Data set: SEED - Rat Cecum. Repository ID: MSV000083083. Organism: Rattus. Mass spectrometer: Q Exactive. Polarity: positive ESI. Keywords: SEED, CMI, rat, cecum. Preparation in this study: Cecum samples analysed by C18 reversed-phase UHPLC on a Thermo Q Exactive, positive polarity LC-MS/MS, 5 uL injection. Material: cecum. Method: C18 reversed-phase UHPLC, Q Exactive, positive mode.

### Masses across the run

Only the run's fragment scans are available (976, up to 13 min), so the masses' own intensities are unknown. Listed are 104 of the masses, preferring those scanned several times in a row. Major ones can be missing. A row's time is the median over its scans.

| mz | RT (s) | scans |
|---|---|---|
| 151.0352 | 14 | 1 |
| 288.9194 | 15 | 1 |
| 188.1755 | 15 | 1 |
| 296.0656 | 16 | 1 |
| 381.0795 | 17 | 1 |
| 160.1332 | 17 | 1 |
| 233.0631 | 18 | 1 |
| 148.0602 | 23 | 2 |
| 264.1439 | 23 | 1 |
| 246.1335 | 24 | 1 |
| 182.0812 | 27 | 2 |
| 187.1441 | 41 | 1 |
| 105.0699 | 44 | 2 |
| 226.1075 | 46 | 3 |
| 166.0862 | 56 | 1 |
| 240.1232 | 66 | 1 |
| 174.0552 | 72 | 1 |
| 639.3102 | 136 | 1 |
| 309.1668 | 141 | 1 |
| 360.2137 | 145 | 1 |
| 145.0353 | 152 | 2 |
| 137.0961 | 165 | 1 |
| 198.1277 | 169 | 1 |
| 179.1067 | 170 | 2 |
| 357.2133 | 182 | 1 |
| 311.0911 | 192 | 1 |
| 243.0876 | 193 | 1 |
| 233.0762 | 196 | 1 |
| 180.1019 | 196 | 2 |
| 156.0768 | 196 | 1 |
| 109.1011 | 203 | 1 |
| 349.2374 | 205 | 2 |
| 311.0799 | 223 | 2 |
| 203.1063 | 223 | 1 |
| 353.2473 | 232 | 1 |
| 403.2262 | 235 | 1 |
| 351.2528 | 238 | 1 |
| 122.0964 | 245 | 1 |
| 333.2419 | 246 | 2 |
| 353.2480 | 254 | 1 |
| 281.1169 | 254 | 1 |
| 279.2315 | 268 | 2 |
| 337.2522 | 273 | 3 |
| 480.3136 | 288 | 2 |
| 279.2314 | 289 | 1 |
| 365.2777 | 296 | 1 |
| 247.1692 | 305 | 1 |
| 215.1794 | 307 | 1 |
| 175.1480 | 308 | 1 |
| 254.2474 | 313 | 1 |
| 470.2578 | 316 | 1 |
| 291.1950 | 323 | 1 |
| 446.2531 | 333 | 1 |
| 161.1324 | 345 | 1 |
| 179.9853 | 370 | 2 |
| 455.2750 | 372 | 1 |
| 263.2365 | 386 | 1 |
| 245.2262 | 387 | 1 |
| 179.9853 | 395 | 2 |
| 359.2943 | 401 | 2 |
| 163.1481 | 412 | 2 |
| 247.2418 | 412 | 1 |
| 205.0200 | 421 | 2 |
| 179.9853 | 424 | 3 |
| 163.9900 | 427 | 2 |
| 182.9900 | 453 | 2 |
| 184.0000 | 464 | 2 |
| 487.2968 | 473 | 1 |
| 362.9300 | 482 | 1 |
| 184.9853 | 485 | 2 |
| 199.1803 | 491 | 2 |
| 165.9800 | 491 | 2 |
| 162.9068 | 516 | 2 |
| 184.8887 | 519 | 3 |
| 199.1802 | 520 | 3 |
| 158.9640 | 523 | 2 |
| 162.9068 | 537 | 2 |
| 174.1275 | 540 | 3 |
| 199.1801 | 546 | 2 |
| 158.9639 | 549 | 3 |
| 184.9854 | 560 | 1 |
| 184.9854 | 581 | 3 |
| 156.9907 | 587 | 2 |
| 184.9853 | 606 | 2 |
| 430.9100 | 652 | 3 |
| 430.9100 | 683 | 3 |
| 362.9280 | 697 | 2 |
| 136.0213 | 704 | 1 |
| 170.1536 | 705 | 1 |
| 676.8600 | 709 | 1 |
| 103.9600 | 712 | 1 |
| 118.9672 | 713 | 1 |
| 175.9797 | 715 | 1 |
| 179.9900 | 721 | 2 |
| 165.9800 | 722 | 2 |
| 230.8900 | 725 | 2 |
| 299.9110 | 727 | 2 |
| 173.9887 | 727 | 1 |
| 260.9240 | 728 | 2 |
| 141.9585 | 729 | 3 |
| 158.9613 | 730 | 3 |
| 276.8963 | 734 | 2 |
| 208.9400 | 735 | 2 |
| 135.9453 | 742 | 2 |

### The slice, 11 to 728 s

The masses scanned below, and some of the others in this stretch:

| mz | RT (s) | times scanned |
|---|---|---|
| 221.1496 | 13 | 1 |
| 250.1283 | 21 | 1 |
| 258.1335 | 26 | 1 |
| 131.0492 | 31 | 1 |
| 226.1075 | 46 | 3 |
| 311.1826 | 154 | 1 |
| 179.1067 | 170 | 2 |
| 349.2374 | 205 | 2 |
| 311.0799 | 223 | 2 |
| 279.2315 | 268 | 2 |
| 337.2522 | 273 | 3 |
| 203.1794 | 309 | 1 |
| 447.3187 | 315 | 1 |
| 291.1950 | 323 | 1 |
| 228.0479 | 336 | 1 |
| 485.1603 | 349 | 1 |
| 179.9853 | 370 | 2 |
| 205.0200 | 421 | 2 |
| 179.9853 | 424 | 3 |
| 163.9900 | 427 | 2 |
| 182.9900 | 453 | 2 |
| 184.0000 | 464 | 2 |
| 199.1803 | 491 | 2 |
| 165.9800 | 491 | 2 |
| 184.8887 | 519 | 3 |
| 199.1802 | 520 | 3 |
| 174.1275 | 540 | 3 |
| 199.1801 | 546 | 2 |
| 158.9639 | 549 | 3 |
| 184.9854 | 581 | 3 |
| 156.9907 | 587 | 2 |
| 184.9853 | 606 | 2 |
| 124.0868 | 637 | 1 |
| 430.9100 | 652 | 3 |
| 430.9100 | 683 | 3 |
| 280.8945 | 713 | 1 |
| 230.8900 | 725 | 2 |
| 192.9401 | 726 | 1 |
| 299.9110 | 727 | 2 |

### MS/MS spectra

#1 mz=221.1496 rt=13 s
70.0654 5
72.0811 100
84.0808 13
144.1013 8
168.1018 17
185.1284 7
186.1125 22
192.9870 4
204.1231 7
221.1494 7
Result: Ion formula C9H21N2O4+; adduct and structure open. Likely class: Organooxygen compounds.
Assigned peaks:
- m/z 70.0654 C4H8N+ loss of C5H13NO4
- m/z 72.0811 C4H10N+ loss of C5H11NO4
- m/z 84.0808 C5H10N+ loss of C4H11NO4
- m/z 144.1013 C7H14NO2+ loss of C2H7NO2
- m/z 168.1018 C9H14NO2+ loss of 2 H2O + NH3
- m/z 185.1284 C9H17N2O2+ loss of 2 H2O
- m/z 186.1125 C9H16NO3+ loss of H2O + NH3
- m/z 204.1231 C9H18NO4+ loss of NH3
- m/z 221.1494 C9H21N2O4+ (precursor)

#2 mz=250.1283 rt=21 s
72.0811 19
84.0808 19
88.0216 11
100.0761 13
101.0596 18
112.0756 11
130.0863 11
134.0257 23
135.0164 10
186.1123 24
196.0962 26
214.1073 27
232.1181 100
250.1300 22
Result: Likely formula C10H19NO6 ([M+H]+, ion C10H20NO6+).
Assigned peaks:
- m/z 72.0811 C4H10N+ loss of C6H10O6
- m/z 84.0808 C5H10N+ loss of C5H10O6
- m/z 100.0761 C5H10NO+ loss of C5H10O5
- m/z 101.0596 C5H9O2+ loss of C5H11NO4
- m/z 112.0756 C6H10NO+ loss of C4H10O5
- m/z 130.0863 C6H12NO2+ loss of C4H8O4
- m/z 186.1123 C9H16NO3+ loss of CH2O2 + H2O
- m/z 196.0962 C10H14NO3+ loss of 3 H2O
- m/z 214.1073 C10H16NO4+ loss of 2 H2O
- m/z 232.1181 C10H18NO5+ loss of H2O
- m/z 250.1300 C10H20NO6+ (precursor)
Ranked candidates for C10H19NO6 [M+H]+:
- CC(C)C(NCC1(O)OCC(O)C1O)C(=O)O (in silico): 0.12
- CC(C)C(NCC(=O)C(O)C(O)CO)C(=O)O: 0.08
- none of these: 0.80

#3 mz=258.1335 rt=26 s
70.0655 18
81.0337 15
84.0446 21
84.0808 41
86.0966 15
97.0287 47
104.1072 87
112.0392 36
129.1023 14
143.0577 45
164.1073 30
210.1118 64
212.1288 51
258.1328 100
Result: Tentative composition C12H20NO5+. May be an in-source fragment.
Assigned peaks:
- m/z 70.0655 C4H8N+ loss of C8H12O5
- m/z 81.0337 C5H5O+ loss of C7H15NO4
- m/z 84.0446 C4H6NO+ loss of C8H14O4
- m/z 84.0808 C5H10N+ loss of C7H10O5
- m/z 86.0966 C5H12N+ loss of C7H8O5
- m/z 97.0287 C5H5O2+ loss of C7H15NO3
- m/z 104.1072 C5H14NO+ loss of C7H6O4
- m/z 112.0392 C5H6NO2+ loss of C7H14O3
- m/z 164.1073 C10H14NO+ loss of C2H6O4
- m/z 210.1118 C11H16NO3+ loss of CH4O2
- m/z 212.1288 C11H18NO3+ loss of CH2O2
- m/z 258.1328 C12H20NO5+ (precursor)

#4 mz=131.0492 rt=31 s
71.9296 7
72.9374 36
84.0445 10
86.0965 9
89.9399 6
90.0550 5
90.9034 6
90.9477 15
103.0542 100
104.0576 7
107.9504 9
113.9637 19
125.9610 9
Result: Ion formula C9H7O+; adduct and structure open.
Assigned peaks:
- m/z 103.0542 C8H7+ loss of CO
Ranked candidates for C9H8O2 [M+H-H2O]+:
- Cinnamic acid, O=C(O)C=Cc1ccccc1: 0.14
- none of these: 0.86

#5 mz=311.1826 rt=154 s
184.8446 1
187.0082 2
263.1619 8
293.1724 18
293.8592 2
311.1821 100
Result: Ion formula C15H28NaO5+; adduct and structure open.
Assigned peaks:
- m/z 263.1619 C14H24NaO3+ loss of CH4O2
- m/z 293.1724 C15H26NaO4+ loss of H2O
- m/z 311.1821 C15H28NaO5+ (precursor)

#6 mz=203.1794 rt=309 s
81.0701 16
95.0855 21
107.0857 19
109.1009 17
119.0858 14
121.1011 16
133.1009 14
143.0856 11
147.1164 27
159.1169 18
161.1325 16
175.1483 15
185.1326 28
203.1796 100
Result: Ion formula C15H23+; adduct and structure open.
Assigned peaks:
- m/z 81.0701 C6H9+ loss of C9H14
- m/z 95.0855 C7H11+ loss of C8H12
- m/z 107.0857 C8H11+ loss of C7H12
- m/z 109.1009 C8H13+ loss of C7H10
- m/z 119.0858 C9H11+ loss of C6H12
- m/z 121.1011 C9H13+ loss of C6H10
- m/z 133.1009 C10H13+ loss of C5H10
- m/z 147.1164 C11H15+ loss of C4H8
- m/z 159.1169 C12H15+ loss of C3H8
- m/z 161.1325 C12H17+ loss of C3H6
- m/z 175.1483 C13H19+ loss of C2H4
- m/z 203.1796 C15H23+ (precursor)

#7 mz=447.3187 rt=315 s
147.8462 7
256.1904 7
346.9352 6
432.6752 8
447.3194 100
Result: Tentative composition C24H44N2NaO4+.

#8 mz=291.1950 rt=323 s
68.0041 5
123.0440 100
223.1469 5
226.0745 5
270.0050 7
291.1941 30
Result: Ion formula C18H27O3+; adduct and structure open.
Assigned peaks:
- m/z 123.0440 C7H7O2+ loss of C11H20O
- m/z 291.1941 C18H27O3+ (precursor)

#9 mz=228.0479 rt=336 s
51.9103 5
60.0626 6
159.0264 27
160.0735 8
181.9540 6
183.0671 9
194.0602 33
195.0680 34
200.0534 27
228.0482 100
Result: Ion formula C13H10NOS+; adduct and structure open.
Assigned peaks:
- m/z 159.0264 C10H7S+ loss of C3H3NO
- m/z 183.0671 C12H9NO+•
- m/z 194.0602 C13H8NO+ loss of H2S
- m/z 195.0680 C13H9NO+•
- m/z 200.0534 C12H10NS+ loss of CO
- m/z 228.0482 C13H10NOS+ (precursor)

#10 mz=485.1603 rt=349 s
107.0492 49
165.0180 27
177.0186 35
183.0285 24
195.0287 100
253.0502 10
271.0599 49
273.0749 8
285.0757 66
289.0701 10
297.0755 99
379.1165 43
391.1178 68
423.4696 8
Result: Likely formula C29H24O7 ([M+H]+, ion C29H25O7+).
Assigned peaks:
- m/z 107.0492 C7H7O+
- m/z 165.0180 C8H5O4+
- m/z 177.0186 C9H5O4+
- m/z 183.0285 C8H7O5+
- m/z 195.0287 C9H7O5+
- m/z 253.0502 C15H9O4+
- m/z 271.0599 C15H11O5+
- m/z 273.0749 C15H13O5+
- m/z 285.0757 C16H13O5+
- m/z 289.0701 C15H13O6+ loss of C14H12O
- m/z 297.0755 C17H13O5+ loss of C12H12O2
- m/z 379.1165 C22H19O6+ loss of C7H6O
- m/z 391.1178 C23H19O6+ loss of C6H6O

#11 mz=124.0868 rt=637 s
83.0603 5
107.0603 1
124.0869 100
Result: Ion formula C6H10N3+; adduct and structure open. A better scan would help confirm this.
Assigned peaks:
- m/z 83.0603 C4H7N2+ loss of C2H3N
- m/z 107.0603 C6H7N2+ loss of NH3
- m/z 124.0869 C6H10N3+ (precursor)

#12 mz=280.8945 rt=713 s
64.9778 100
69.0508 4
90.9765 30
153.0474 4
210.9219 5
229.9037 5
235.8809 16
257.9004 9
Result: Likely inorganic or metal-containing ion.

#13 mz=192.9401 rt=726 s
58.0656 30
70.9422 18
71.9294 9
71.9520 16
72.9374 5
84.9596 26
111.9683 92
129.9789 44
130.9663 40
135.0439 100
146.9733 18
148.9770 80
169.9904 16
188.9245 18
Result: Likely inorganic or metal-containing ion.

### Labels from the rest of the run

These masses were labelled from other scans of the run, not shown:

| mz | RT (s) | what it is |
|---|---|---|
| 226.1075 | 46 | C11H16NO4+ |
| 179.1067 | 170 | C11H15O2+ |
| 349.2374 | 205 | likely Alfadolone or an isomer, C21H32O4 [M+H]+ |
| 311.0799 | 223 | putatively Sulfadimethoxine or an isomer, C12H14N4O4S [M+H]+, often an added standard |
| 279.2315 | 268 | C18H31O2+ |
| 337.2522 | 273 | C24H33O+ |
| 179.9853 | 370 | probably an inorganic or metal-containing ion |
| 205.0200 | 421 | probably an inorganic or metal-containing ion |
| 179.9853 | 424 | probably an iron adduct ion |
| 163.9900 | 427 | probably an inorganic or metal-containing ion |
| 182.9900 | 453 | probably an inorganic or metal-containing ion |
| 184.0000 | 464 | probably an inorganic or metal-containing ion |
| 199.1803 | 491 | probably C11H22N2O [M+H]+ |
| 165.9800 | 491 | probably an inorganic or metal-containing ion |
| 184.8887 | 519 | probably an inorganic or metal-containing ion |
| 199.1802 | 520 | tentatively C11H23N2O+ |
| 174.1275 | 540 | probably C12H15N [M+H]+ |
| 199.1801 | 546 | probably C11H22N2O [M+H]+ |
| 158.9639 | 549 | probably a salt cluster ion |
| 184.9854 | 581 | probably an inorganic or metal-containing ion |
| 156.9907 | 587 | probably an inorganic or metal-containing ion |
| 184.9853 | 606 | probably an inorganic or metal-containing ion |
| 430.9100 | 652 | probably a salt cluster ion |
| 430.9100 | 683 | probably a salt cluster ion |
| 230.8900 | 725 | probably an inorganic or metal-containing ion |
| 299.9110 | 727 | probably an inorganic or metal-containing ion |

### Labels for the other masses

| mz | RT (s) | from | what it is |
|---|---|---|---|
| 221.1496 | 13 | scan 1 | C9H21N2O4+ |
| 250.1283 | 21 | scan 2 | probably C10H19NO6 [M+H]+ |
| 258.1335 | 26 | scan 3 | tentatively C12H20NO5+ |
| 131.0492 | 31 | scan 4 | C9H7O+ |
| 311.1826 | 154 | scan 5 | C15H28NaO5+ |
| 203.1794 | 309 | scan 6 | C15H23+ |
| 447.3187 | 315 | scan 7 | tentatively C24H44N2NaO4+ |
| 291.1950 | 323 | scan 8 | C18H27O3+ |
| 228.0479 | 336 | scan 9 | C13H10NOS+ |
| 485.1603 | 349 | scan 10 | probably C29H24O7 [M+H]+ |
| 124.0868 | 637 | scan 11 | probably C6H10N3+ |
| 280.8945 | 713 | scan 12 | probably an inorganic or metal-containing ion |
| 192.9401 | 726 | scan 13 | probably an inorganic or metal-containing ion |